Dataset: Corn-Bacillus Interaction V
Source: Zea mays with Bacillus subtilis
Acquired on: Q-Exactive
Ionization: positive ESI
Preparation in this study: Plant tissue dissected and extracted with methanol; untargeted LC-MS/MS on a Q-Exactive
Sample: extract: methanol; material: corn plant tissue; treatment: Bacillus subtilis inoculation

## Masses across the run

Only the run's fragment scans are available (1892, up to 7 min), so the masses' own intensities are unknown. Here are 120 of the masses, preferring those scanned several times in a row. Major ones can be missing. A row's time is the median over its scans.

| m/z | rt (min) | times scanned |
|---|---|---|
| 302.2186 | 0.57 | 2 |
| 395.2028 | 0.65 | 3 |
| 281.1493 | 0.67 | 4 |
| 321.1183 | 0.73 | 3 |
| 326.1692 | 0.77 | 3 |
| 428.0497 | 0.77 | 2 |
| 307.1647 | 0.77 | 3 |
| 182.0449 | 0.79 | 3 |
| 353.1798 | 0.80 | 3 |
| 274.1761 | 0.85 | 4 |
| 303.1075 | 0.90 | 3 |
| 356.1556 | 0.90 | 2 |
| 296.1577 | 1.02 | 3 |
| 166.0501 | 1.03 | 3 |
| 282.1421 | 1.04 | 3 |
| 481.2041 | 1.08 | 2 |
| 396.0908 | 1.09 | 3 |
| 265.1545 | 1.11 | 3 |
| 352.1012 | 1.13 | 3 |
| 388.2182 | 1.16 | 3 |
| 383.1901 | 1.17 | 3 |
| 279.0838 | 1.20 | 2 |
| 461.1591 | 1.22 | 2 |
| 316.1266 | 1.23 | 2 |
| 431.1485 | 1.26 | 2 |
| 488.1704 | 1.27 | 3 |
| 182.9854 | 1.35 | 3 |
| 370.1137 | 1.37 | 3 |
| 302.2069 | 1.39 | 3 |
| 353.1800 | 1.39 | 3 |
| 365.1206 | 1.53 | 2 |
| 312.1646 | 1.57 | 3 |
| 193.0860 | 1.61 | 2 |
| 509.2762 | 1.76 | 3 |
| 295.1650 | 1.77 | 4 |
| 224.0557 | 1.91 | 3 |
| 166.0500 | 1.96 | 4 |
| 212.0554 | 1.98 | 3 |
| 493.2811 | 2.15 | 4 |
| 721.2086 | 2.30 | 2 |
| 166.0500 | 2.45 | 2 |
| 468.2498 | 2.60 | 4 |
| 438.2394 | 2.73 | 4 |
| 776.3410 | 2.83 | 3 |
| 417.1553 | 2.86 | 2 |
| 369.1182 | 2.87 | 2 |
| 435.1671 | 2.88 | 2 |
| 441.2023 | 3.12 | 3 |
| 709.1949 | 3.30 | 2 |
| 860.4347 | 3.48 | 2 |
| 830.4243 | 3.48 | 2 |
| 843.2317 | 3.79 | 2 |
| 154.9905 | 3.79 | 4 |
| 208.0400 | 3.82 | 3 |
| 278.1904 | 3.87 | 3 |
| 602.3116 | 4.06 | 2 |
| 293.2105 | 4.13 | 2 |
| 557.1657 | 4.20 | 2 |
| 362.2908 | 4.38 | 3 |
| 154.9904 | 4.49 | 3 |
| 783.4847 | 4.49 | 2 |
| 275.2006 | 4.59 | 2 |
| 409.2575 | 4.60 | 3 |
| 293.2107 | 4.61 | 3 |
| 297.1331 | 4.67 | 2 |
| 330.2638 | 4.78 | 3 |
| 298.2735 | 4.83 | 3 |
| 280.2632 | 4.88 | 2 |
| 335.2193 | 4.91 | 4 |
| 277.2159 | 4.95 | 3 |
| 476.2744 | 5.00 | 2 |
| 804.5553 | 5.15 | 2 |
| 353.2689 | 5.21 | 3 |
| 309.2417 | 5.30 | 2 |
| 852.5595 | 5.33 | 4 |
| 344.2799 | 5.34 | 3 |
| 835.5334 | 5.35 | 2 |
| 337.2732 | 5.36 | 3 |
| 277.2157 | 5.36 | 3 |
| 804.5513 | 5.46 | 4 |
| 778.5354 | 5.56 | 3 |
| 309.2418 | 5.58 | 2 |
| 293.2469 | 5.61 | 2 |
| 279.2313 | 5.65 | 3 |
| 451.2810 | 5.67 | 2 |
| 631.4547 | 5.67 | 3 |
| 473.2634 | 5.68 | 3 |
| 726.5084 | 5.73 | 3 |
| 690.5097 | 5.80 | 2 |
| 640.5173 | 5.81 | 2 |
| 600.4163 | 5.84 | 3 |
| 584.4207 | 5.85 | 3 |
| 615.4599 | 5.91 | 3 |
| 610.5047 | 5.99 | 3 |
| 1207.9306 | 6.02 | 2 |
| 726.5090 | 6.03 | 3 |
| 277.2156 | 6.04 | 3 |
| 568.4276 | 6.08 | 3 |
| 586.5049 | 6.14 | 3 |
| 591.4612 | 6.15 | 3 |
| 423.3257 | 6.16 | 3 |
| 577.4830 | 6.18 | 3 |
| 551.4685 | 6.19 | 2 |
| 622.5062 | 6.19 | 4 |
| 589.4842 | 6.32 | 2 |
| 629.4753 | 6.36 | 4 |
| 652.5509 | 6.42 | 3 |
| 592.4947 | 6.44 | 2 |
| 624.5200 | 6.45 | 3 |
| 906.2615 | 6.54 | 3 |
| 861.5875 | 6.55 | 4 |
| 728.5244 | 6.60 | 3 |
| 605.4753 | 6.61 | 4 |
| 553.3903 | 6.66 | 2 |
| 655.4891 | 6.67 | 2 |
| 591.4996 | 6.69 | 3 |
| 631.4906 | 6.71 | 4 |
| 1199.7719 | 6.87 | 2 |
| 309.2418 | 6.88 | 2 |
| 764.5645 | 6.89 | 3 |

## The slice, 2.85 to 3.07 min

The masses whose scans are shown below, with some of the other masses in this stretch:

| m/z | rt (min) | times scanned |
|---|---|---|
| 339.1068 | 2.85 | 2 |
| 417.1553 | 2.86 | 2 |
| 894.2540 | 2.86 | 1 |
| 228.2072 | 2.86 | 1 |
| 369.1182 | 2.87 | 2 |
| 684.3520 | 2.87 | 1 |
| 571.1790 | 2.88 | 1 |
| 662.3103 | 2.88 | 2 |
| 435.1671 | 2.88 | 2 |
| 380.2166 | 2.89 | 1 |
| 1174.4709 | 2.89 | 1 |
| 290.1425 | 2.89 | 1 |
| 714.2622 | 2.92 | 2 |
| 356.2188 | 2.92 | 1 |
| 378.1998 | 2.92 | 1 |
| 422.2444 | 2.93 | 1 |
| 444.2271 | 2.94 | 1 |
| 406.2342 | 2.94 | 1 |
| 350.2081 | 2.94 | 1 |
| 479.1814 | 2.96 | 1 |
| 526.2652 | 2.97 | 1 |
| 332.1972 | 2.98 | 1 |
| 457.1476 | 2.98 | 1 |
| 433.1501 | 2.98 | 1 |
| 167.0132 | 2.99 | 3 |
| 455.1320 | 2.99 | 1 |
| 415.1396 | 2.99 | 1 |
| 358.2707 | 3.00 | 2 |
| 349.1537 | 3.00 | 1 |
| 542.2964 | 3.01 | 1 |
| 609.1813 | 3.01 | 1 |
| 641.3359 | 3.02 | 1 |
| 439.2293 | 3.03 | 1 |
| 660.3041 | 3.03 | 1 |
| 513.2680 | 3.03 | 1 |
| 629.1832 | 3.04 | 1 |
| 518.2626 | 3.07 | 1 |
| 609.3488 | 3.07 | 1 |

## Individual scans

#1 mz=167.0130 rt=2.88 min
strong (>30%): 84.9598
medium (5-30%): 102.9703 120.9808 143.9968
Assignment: Reads as inorganic or metal-containing ion. (p = 0.80)

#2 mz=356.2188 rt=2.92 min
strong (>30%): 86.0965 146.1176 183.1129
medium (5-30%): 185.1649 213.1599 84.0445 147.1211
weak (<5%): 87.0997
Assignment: Peaks explained: 185.1649 C10H21N2O+, 183.1129 C9H15N2O2+, 146.1176 C7H16NO2+, 86.0965 C5H12N+. Tentative composition C17H30N3O5+. (p = 0.61).
Candidates for C17H29N3O5 [M+H]+, with the chance of each:
0.06 CCC(C)C(NC(=O)C(NC(=O)C1CCC(=O)N1)C(C)C)C(=O)OC (in silico)
0.04 COC(=O)C(CC(C)C)NC(=O)C(NC(=O)C1CCC(=O)N1)C(C)C (in silico)
0.90 something else

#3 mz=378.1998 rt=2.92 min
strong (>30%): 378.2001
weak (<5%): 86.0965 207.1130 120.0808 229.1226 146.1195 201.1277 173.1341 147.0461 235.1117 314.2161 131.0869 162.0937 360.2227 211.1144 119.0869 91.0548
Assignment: By mass alone: 120.0808 C8H10N+, 91.0548 C7H7+, 86.0965 C5H12N+.

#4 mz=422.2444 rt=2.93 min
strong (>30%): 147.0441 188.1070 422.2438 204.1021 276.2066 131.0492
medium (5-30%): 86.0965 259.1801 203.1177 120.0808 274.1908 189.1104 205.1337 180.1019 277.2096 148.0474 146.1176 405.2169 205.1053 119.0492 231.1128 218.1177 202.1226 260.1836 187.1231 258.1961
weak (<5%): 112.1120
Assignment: Fragments: 204.1021 C12H14NO2+, 188.1070 C12H14NO+, 147.0441 C9H7O2+. Ion formula C25H32N3O3+; adduct and structure open. (p = 0.99)

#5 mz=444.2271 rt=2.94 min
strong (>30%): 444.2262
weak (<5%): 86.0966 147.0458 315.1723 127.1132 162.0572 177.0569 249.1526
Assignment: C25H31N3NaO3+; most likely C25H31N3O3 as [M+Na]+. No structure assigned. This ion alone may not settle the call. (p = 0.90)

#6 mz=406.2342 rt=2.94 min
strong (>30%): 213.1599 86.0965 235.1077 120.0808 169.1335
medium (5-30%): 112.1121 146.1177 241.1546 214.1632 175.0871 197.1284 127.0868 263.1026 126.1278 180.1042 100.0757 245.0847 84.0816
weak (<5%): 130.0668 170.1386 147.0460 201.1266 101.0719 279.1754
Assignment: Peaks explained: 235.1077 C12H15N2O3+, 213.1599 C11H21N2O2+, 169.1335 C9H17N2O+, 120.0808 C8H10N+, 112.1121 C7H14N+, 86.0965 C5H12N+. Tentative composition C21H32N3O5+. (p = 0.71)

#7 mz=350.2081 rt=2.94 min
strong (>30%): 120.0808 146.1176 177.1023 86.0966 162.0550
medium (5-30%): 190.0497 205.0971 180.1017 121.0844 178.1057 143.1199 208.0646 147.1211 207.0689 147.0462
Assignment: Assigned product ions: 146.1176 C7H16NO2+, 120.0808 C8H10N+. C18H28N3O4+; most likely C18H27N3O4 as [M+H]+. No structure assigned. (p = 0.80).
Candidates for C18H27N3O4 [M+H]+, with the chance of each:
0.25 COC(=O)C(CC(C)C)NC(=O)C(Cc1ccccc1)NC(=O)CN
0.75 something else

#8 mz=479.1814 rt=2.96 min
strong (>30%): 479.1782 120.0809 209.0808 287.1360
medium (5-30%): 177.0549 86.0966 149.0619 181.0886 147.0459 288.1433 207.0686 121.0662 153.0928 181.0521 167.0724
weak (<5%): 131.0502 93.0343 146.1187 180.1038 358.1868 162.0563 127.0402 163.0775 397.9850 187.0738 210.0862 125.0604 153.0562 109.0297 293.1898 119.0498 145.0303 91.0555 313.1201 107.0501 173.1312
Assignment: By mass alone: 125.0604 C7H9O2+, 120.0809 C8H10N+, 93.0343 C6H5O+, 86.0966 C5H12N+.

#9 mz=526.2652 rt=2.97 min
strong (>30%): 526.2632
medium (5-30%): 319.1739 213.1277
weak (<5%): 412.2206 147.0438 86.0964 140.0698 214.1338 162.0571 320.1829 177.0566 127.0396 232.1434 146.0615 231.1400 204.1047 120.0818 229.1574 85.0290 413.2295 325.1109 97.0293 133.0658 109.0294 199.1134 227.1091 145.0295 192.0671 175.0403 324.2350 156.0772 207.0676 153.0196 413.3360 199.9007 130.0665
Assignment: By mass alone: 127.0396 C6H7O3+, 120.0818 C8H10N+, 97.0293 C5H5O2+, 86.0964 C5H12N+, 85.0290 C4H5O2+.

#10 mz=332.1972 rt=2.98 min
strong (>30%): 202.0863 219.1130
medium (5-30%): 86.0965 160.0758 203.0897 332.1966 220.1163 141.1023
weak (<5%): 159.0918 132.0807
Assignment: [M+H]+ of C18H25N3O3; a weak lead is COC(=O)C(Cc1c[nH]c2ccccc12)NC(=O)C(N)CC(C)C or something close to it. (p = 0.61) Likely class: Carboxylic acids and derivatives.

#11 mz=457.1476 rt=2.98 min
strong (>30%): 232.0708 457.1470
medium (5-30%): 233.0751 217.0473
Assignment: C22H26NaO9+; most likely C22H26O9 as [M+Na]+. No structure assigned. (p = 0.90).
Candidates for C22H26O9 [M+Na]+, with the chance of each:
0.12 COc1cc(C(=O)C(CO)Oc2c(OC)cc(C=CCO)cc2OC)cc(OC)c1O (in silico)
0.05 COc1cc(C(O)C(CO)Oc2c(OC)cc(C=CCO)cc2OC)cc2c1OCO2 (in silico)
0.83 something else

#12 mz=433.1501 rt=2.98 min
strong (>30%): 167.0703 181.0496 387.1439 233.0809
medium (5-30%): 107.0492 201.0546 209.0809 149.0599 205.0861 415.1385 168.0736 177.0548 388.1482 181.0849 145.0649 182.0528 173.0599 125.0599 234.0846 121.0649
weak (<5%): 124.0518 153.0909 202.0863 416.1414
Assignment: C22H25O9+; most likely C22H24O9 as [M+H]+. No structure assigned. (p = 0.94).
Candidates for C22H24O9 [M+H]+, with the chance of each:
0.08 COc1cc(CC2C(=O)OCC2C(=O)c2cc(OC)c(O)c(OC)c2)cc(OC)c1O (in silico)
0.04 COc1cc(C2OC(=O)C3C(c4cc(OC)c(O)c(OC)c4)OCC23)cc(OC)c1O (in silico)
0.03 COc1cc(CC2COC(=O)C2C(=O)c2cc(OC)c(O)c(OC)c2)cc(OC)c1O (in silico)
0.85 something else

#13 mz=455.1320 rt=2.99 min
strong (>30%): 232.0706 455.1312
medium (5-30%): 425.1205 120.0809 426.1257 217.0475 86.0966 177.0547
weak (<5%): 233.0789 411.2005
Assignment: Comes out with scan 12, and together they fit one molecule, C22H24O9, as [M+H]+ there and [M+Na]+ here. The ion is then C22H24NaO9+.

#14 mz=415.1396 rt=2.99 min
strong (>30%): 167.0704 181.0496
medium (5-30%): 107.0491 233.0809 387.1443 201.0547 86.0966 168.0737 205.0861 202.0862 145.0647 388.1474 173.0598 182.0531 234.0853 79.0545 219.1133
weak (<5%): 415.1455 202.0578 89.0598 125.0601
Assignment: Appears at about the same time as scan 12, and together they fit one molecule, C22H24O9, as [M+H]+ there and [M+H-H2O]+ here. From this scan alone: Precursor loses CO to 387.1443. By mass alone: 86.0966 C5H12N+, 79.0545 C6H7+.

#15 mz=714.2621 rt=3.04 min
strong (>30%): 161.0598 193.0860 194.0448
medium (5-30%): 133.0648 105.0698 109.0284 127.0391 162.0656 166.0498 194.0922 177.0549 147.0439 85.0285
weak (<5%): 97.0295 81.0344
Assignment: By mass alone: 105.0698 C8H9+, 85.0285 C4H5O2+.

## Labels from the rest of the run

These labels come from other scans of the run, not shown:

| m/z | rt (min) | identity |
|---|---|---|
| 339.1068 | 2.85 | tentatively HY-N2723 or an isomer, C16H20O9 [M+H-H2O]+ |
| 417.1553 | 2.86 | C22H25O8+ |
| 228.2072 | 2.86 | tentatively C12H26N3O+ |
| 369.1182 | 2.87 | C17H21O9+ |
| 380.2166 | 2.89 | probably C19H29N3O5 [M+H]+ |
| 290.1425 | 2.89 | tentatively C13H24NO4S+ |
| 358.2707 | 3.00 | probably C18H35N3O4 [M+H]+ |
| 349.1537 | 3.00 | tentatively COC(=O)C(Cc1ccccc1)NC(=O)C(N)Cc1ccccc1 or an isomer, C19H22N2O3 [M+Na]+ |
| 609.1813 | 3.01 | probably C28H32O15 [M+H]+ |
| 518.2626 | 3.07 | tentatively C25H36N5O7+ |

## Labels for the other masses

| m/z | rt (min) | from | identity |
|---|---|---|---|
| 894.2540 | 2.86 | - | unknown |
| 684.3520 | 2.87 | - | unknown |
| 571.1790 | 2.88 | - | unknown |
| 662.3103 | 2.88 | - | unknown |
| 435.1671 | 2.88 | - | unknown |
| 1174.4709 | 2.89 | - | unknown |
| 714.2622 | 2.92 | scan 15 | unknown |
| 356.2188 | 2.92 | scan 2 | tentatively C17H30N3O5+ |
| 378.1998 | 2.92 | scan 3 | unknown |
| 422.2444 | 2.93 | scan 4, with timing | probably [M+H]+ of the molecule that gives 444.2271 (C25H31N3O3) |
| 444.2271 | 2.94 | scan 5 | probably C25H31N3O3 [M+Na]+ |
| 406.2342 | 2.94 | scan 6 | tentatively C21H32N3O5+ |
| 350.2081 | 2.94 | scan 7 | probably C18H27N3O4 [M+H]+ |
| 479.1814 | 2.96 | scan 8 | unknown |
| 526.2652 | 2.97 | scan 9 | unknown |
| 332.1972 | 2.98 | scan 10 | tentatively COC(=O)C(Cc1c[nH]c2ccccc12)NC(=O)C(N)CC(C)C or an isomer, C18H25N3O3 [M+H]+ |
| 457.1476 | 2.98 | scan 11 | probably C22H26O9 [M+Na]+ |
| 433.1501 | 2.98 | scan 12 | probably C22H24O9 [M+H]+ |
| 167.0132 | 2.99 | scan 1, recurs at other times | probably an inorganic or metal-containing ion (perhaps background, or a peak's tail) |
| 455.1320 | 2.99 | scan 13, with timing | probably [M+Na]+ of the molecule that gives 433.1501 (C22H24O9) |
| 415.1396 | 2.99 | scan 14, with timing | probably [M+H-H2O]+ of the molecule that gives 433.1501 (C22H24O9) |
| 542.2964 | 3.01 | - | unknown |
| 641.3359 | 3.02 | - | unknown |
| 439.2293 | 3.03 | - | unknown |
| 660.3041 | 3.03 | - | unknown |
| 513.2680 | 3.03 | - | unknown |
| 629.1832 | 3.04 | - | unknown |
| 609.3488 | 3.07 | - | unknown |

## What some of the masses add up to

- At 2.94 min, 2 masses probably come from one molecule, C25H31N3O3: 444.2271 [M+Na]+ and 422.2444 [M+H]+.
- At 2.98 min, 3 masses probably come from one molecule, C22H24O9: 433.1501 [M+H]+, 455.1320 [M+Na]+ and 415.1396 [M+H-H2O]+.